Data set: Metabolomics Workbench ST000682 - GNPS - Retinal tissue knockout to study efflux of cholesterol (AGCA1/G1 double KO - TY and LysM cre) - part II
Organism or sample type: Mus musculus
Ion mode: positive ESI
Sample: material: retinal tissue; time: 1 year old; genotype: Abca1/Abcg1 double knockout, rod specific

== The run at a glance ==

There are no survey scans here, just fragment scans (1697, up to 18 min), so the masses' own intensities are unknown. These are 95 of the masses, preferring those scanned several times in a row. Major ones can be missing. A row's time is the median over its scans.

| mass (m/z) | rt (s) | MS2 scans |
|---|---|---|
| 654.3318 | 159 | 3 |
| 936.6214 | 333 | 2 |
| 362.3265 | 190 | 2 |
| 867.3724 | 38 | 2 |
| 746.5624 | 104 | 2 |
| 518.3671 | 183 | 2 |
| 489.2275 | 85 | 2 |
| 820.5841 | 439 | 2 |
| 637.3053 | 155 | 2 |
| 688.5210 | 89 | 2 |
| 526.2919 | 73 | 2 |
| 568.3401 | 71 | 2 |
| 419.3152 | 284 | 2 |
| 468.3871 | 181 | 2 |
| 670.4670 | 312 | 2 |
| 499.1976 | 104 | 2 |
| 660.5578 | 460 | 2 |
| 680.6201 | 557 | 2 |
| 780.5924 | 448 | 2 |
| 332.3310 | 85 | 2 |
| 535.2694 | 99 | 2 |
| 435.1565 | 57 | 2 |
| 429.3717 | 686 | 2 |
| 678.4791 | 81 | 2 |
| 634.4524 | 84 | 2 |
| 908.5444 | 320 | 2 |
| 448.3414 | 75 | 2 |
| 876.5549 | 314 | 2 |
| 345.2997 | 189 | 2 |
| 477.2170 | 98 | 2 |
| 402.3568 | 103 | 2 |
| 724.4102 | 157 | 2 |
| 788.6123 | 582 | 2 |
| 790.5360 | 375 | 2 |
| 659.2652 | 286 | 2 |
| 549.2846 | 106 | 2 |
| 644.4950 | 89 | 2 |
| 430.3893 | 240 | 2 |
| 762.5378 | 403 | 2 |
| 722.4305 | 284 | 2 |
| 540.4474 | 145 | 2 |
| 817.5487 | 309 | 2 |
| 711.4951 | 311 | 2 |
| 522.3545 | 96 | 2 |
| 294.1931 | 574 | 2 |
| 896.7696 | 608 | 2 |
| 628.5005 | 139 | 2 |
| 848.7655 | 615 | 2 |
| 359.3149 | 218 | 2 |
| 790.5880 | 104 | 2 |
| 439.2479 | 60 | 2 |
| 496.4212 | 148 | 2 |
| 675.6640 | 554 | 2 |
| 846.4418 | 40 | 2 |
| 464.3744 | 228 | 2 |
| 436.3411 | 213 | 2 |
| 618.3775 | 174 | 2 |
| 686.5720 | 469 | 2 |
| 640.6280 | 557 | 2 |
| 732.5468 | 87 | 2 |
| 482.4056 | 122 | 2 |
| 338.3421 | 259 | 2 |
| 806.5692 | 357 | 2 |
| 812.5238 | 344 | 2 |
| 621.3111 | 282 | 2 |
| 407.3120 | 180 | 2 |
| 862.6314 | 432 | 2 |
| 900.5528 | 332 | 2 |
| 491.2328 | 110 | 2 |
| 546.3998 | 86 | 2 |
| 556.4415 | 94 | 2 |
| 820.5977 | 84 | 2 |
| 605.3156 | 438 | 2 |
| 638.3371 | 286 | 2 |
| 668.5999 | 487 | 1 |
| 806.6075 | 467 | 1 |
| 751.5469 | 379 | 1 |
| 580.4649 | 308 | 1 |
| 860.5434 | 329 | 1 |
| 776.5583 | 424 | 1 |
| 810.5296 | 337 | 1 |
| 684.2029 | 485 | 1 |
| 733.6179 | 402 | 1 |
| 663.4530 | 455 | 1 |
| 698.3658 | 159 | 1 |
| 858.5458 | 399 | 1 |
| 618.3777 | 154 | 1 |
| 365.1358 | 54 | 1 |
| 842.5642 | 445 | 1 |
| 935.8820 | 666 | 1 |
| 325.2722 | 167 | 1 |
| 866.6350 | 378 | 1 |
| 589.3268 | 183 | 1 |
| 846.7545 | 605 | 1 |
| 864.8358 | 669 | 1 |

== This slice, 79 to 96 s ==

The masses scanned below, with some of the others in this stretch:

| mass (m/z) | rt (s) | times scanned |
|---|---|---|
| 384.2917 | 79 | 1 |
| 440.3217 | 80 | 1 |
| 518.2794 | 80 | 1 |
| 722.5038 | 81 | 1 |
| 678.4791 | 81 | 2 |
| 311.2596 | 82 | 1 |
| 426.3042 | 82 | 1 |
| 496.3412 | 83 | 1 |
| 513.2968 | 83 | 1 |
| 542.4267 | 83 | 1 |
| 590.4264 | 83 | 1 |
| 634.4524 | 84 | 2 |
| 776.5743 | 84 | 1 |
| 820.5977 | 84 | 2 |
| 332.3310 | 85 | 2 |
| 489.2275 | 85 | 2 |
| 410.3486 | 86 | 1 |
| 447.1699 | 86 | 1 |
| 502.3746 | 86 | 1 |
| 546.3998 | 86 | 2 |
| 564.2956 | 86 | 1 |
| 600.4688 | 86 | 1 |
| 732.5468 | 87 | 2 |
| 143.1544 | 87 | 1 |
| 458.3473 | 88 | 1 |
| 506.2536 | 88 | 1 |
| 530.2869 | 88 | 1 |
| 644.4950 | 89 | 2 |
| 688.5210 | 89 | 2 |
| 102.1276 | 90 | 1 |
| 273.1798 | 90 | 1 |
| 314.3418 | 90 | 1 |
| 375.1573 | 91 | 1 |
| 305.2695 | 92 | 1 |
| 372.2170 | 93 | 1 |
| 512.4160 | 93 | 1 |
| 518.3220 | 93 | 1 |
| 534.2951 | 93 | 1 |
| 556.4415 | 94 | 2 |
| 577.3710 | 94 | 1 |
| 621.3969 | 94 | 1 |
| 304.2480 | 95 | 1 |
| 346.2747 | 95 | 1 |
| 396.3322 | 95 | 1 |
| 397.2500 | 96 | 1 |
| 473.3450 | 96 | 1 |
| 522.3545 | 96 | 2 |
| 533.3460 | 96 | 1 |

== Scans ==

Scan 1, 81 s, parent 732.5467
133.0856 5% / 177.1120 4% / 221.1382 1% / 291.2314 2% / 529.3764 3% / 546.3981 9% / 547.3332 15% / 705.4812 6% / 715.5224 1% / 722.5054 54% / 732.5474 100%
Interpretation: C36H78NO13+; most likely C36H74O13 as [M+NH4]+. No structure assigned.

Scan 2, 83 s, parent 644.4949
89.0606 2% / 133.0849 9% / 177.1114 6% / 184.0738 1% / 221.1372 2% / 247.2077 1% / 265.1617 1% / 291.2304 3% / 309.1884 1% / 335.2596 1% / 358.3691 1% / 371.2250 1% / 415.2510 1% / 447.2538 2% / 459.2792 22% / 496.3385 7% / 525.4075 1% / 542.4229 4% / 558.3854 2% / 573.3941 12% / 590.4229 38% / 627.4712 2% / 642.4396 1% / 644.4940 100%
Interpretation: C32H70NO11+; most likely C32H66O11 as [M+NH4]+. No structure assigned.

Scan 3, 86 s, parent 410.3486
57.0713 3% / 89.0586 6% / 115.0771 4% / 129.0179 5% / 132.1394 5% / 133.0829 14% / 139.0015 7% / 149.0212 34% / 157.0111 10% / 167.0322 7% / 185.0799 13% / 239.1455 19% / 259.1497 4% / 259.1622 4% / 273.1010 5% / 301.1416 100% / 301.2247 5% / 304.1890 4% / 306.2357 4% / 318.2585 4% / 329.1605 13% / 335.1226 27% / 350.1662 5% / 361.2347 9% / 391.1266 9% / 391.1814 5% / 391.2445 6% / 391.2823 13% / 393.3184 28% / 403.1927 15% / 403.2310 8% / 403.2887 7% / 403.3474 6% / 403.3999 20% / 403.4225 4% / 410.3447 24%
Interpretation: Tentative composition C21H48NO6+. This scan alone may not settle the call. Some main peaks are unassigned, so the spectrum may be mixed.

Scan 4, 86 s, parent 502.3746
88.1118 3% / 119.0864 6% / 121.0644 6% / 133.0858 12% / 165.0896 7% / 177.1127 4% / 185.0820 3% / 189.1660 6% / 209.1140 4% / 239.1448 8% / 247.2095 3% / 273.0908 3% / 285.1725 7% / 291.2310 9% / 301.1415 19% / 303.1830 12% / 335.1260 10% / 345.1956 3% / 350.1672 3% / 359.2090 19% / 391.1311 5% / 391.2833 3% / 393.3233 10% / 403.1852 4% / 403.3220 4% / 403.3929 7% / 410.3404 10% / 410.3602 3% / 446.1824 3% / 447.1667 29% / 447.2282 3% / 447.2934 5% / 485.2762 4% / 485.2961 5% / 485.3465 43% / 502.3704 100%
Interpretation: Losses from the precursor: NH3 to 485.3465. Small ions: 119.0864 C9H11+, 88.1118 C5H14N+.

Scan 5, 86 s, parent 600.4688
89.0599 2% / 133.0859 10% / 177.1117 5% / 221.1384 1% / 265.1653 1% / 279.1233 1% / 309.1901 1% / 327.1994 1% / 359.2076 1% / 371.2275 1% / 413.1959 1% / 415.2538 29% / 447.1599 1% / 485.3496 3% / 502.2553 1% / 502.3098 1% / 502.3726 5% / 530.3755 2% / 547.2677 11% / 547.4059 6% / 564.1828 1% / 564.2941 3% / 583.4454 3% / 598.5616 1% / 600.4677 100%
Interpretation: [M+NH4]+ of C30H62O10; a weak lead is Polidocanol, CCCCCCCCCCCCOCCOCCOCCOCCOCCOCCOCCOCCOCCO or something close to it. Estimated probability 0.67. Class: Organooxygen compounds.
Peak formulas, by exact mass:
  600.4677: C30H66NO10+ precursor
  502.3726: C27H52NO7+
  415.2538: C18H39O10+
  371.2275: C16H35O9+
  221.1384: C10H21O5+
  177.1117: C8H17O4+
  133.0859: C6H13O3+
  89.0599: C4H9O2+

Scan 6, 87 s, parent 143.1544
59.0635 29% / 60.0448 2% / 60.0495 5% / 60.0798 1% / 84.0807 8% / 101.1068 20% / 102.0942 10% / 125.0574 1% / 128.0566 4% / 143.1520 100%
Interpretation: Losses from the precursor: C3H6 to 101.1068, C3H9N to 84.0807. Small ions: 101.1068 C5H13N2+, 84.0807 C5H10N+. Often a marker: 84.0807 (lysine or pipecolate immonium); isomers are possible.

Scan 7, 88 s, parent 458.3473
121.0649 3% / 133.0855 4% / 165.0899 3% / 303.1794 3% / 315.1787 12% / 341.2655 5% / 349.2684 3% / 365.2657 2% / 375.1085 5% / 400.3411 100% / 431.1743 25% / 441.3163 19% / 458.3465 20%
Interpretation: Tentative formulas, best first: C25H48NO6+ 0.39.

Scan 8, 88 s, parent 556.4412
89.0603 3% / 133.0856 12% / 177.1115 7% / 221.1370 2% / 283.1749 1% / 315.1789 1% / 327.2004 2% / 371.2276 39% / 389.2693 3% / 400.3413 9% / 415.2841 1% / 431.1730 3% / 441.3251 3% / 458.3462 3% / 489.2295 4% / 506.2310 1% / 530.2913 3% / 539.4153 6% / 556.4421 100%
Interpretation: [M+NH4]+ of C28H58O9; a weak lead is Octaethylene glycol monododecyl ether, CCCCCCCCCCCCOCCOCCOCCOCCOCCOCCOCCOCCO or something close to it. Estimated probability 0.69. Class: Organooxygen compounds.
Peak formulas, by exact mass:
  556.4421: C28H62NO9+ precursor
  539.4153: C28H59O9+ loss of NH3
  458.3462: C25H48NO6+
  371.2276: C16H35O9+
  327.2004: C14H31O8+
  177.1115: C8H17O4+
  133.0856: C6H13O3+
  89.0603: C4H9O2+

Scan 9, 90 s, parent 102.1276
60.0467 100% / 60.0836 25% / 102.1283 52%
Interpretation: Tentative composition C6H16N+. Some main peaks are unassigned, so the spectrum may be mixed.

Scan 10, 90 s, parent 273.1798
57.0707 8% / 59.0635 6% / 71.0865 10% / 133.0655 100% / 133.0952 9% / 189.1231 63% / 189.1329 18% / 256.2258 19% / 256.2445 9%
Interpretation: Small ions: 57.0707 C4H9+. Tentative formulas, best first: C13H25N2O4+ 0.34.

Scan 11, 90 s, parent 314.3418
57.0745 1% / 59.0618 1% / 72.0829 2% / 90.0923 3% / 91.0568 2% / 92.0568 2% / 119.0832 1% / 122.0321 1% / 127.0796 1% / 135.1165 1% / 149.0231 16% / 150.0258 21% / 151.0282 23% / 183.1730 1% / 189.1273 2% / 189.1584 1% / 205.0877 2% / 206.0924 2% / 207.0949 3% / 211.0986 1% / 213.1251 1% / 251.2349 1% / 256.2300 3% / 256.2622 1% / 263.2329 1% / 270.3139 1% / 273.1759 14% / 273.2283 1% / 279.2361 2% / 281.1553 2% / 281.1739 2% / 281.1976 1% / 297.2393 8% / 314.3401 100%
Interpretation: Tentative composition C20H44NO+. May be an in-source fragment.

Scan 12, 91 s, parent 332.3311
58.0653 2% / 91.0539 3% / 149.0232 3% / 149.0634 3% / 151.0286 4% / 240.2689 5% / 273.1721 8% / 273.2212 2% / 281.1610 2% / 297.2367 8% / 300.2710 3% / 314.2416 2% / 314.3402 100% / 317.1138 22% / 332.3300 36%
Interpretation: Tentative composition C23H42N+. Some main peaks are unassigned, so the spectrum may be mixed.

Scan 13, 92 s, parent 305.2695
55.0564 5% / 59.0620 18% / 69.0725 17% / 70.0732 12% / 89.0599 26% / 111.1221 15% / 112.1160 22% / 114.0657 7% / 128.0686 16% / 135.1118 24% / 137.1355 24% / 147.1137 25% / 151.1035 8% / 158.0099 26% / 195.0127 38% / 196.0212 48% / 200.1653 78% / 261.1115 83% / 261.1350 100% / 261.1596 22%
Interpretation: Small ions: 89.0599 C4H9O2+. Often a marker: 89.0599 (polyethylene glycol unit); isomers are possible.

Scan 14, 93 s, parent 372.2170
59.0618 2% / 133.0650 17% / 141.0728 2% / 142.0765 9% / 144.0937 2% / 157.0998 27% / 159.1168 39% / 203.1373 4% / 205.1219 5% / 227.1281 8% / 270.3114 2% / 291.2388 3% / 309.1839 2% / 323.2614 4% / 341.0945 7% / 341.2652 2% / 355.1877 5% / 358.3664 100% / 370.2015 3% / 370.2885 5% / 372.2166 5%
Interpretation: C22H30NO4+; most likely C22H26O4 as [M+NH4]+. No structure assigned. Some main peaks are unassigned, so the spectrum may be mixed.

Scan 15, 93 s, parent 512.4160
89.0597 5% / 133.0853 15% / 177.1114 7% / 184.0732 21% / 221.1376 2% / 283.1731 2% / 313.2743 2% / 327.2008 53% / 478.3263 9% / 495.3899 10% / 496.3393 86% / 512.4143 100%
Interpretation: C26H58NO8+; most likely C26H54O8 as [M+NH4]+. No structure assigned. Estimated probability 0.98.
Peak formulas, by exact mass:
  512.4143: C26H58NO8+ precursor
  495.3899: C26H55O8+ loss of NH3
  327.2008: C14H31O8+
  177.1114: C8H17O4+
  133.0853: C6H13O3+
  89.0597: C4H9O2+
Possible structures for C26H54O8 [M+NH4]+ (probability):
  Dodecylheptaglycol, CCCCCCCCCCCCOCCOCCOCCOCCOCCOCCOCCO: 0.24
  CCCCCCCCCCC(C)OCCOCCOCCOCCOCCOCCOCCO (in silico): 0.04
  CCCCCCCC(CCCC)OCCOCCOCCOCCOCCOCCOCCO: 0.04
  none of these: 0.68

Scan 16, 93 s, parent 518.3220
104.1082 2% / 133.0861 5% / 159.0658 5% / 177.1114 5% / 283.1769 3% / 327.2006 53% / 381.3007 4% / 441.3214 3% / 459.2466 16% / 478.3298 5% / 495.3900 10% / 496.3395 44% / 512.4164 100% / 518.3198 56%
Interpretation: Ion formula C24H50NNaO7P+; adduct and structure open. Some main peaks are unassigned, so the spectrum may be mixed.

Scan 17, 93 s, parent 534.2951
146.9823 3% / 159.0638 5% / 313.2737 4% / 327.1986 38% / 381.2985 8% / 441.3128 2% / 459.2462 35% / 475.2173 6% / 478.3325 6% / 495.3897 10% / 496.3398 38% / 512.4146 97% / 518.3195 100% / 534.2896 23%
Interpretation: Tentative composition C24H50KNO7P+. This ion alone may not settle the call. Some main peaks are unassigned, so the spectrum may be mixed.

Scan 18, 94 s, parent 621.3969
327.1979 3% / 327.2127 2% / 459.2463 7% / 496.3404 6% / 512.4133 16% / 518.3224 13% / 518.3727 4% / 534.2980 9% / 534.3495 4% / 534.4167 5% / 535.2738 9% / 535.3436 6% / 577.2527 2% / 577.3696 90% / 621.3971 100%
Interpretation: Tentative composition C33H58NaO9+. Estimated probability 0.65.

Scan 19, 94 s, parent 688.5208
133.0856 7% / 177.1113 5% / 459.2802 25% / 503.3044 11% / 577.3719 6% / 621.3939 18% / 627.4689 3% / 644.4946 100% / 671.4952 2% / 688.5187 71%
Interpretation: Tentative composition C34H74NO12+. This scan alone may not settle the call.

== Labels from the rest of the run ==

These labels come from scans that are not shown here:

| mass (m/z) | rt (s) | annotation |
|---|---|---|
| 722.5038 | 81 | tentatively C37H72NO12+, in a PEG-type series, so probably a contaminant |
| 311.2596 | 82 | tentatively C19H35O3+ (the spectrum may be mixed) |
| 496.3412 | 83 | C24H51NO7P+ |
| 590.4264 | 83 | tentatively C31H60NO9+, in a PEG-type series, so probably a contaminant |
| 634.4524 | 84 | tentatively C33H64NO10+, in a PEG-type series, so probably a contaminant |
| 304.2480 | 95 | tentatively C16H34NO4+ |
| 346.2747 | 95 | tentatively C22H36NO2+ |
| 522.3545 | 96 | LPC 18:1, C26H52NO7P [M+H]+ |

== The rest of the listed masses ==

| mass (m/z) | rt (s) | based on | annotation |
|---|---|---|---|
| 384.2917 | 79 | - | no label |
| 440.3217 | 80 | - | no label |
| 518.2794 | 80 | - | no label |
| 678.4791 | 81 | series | probably a PEG-type polymer or detergent, one of a series 44.026 Da apart in neutral mass |
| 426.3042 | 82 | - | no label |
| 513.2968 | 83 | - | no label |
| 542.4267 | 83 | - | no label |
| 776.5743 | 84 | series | probably a PEG-type polymer or detergent, one of a series 44.026 Da apart in neutral mass |
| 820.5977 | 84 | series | probably a PEG-type polymer or detergent, one of a series 44.026 Da apart in neutral mass |
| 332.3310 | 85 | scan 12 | tentatively C23H42N+ (the spectrum may be mixed) |
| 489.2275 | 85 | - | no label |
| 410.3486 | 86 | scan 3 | tentatively C21H48NO6+ (the spectrum may be mixed) |
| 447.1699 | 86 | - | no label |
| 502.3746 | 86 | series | probably a PEG-type polymer or detergent, one of a series 44.026 Da apart in neutral mass |
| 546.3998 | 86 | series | probably a PEG-type polymer or detergent, one of a series 44.026 Da apart in neutral mass |
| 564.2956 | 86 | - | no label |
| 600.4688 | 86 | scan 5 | tentatively Polidocanol or an isomer, C30H62O10 [M+NH4]+, usually a lab contaminant |
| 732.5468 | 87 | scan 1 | probably C36H74O13 [M+NH4]+, in a PEG-type series, so probably a contaminant |
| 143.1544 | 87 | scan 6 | no label |
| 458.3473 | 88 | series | probably a PEG-type polymer or detergent, one of a series 44.026 Da apart in neutral mass |
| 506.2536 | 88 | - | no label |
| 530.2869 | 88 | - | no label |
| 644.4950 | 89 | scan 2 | probably C32H66O11 [M+NH4]+, in a PEG-type series, so probably a contaminant |
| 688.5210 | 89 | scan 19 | tentatively C34H74NO12+, in a PEG-type series, so probably a contaminant |
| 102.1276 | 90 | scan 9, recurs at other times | tentatively C6H16N+ (the spectrum may be mixed) (perhaps background, or a peak's tail) |
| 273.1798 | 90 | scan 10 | no label |
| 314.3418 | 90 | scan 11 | tentatively C20H44NO+ |
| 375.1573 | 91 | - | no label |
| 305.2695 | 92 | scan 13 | no label |
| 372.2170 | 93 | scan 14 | probably C22H26O4 [M+NH4]+ (the spectrum may be mixed) |
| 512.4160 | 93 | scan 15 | probably C26H54O8 [M+NH4]+, in a PEG-type series, so probably a contaminant |
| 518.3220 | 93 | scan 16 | probably C24H50NNaO7P+ (the spectrum may be mixed) |
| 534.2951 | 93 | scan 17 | tentatively C24H50KNO7P+ (the spectrum may be mixed) |
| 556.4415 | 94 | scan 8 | tentatively Octaethylene glycol monododecyl ether or an isomer, C28H58O9 [M+NH4]+, usually a lab contaminant |
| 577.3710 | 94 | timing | probably [M+K]+ of the molecule that gives 556.4415 (tentatively Octaethylene glycol monododecyl ether or an isomer), usually a lab contaminant |
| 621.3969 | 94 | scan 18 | tentatively C33H58NaO9+, in a PEG-type series, so probably a contaminant |
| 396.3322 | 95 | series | probably a PEG-type polymer or detergent, one of a series 44.026 Da apart in neutral mass |
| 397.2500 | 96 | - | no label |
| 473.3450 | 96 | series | probably a PEG-type polymer or detergent, one of a series 44.026 Da apart in neutral mass |
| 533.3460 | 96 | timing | probably [M+K]+ of the molecule that gives 512.4160 (C26H54O8), in a PEG-type series, so probably a contaminant |

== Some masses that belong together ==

- At 93 s, 2 masses probably come from one molecule, C26H54O8, in a PEG-type series, so probably a contaminant: 512.4160 [M+NH4]+ and 533.3460 [M+K]+.
- At 94 s, 2 masses probably come from one molecule, tentatively Octaethylene glycol monododecyl ether or an isomer (C28H58O9), usually a lab contaminant: 556.4415 [M+NH4]+ and 577.3710 [M+K]+.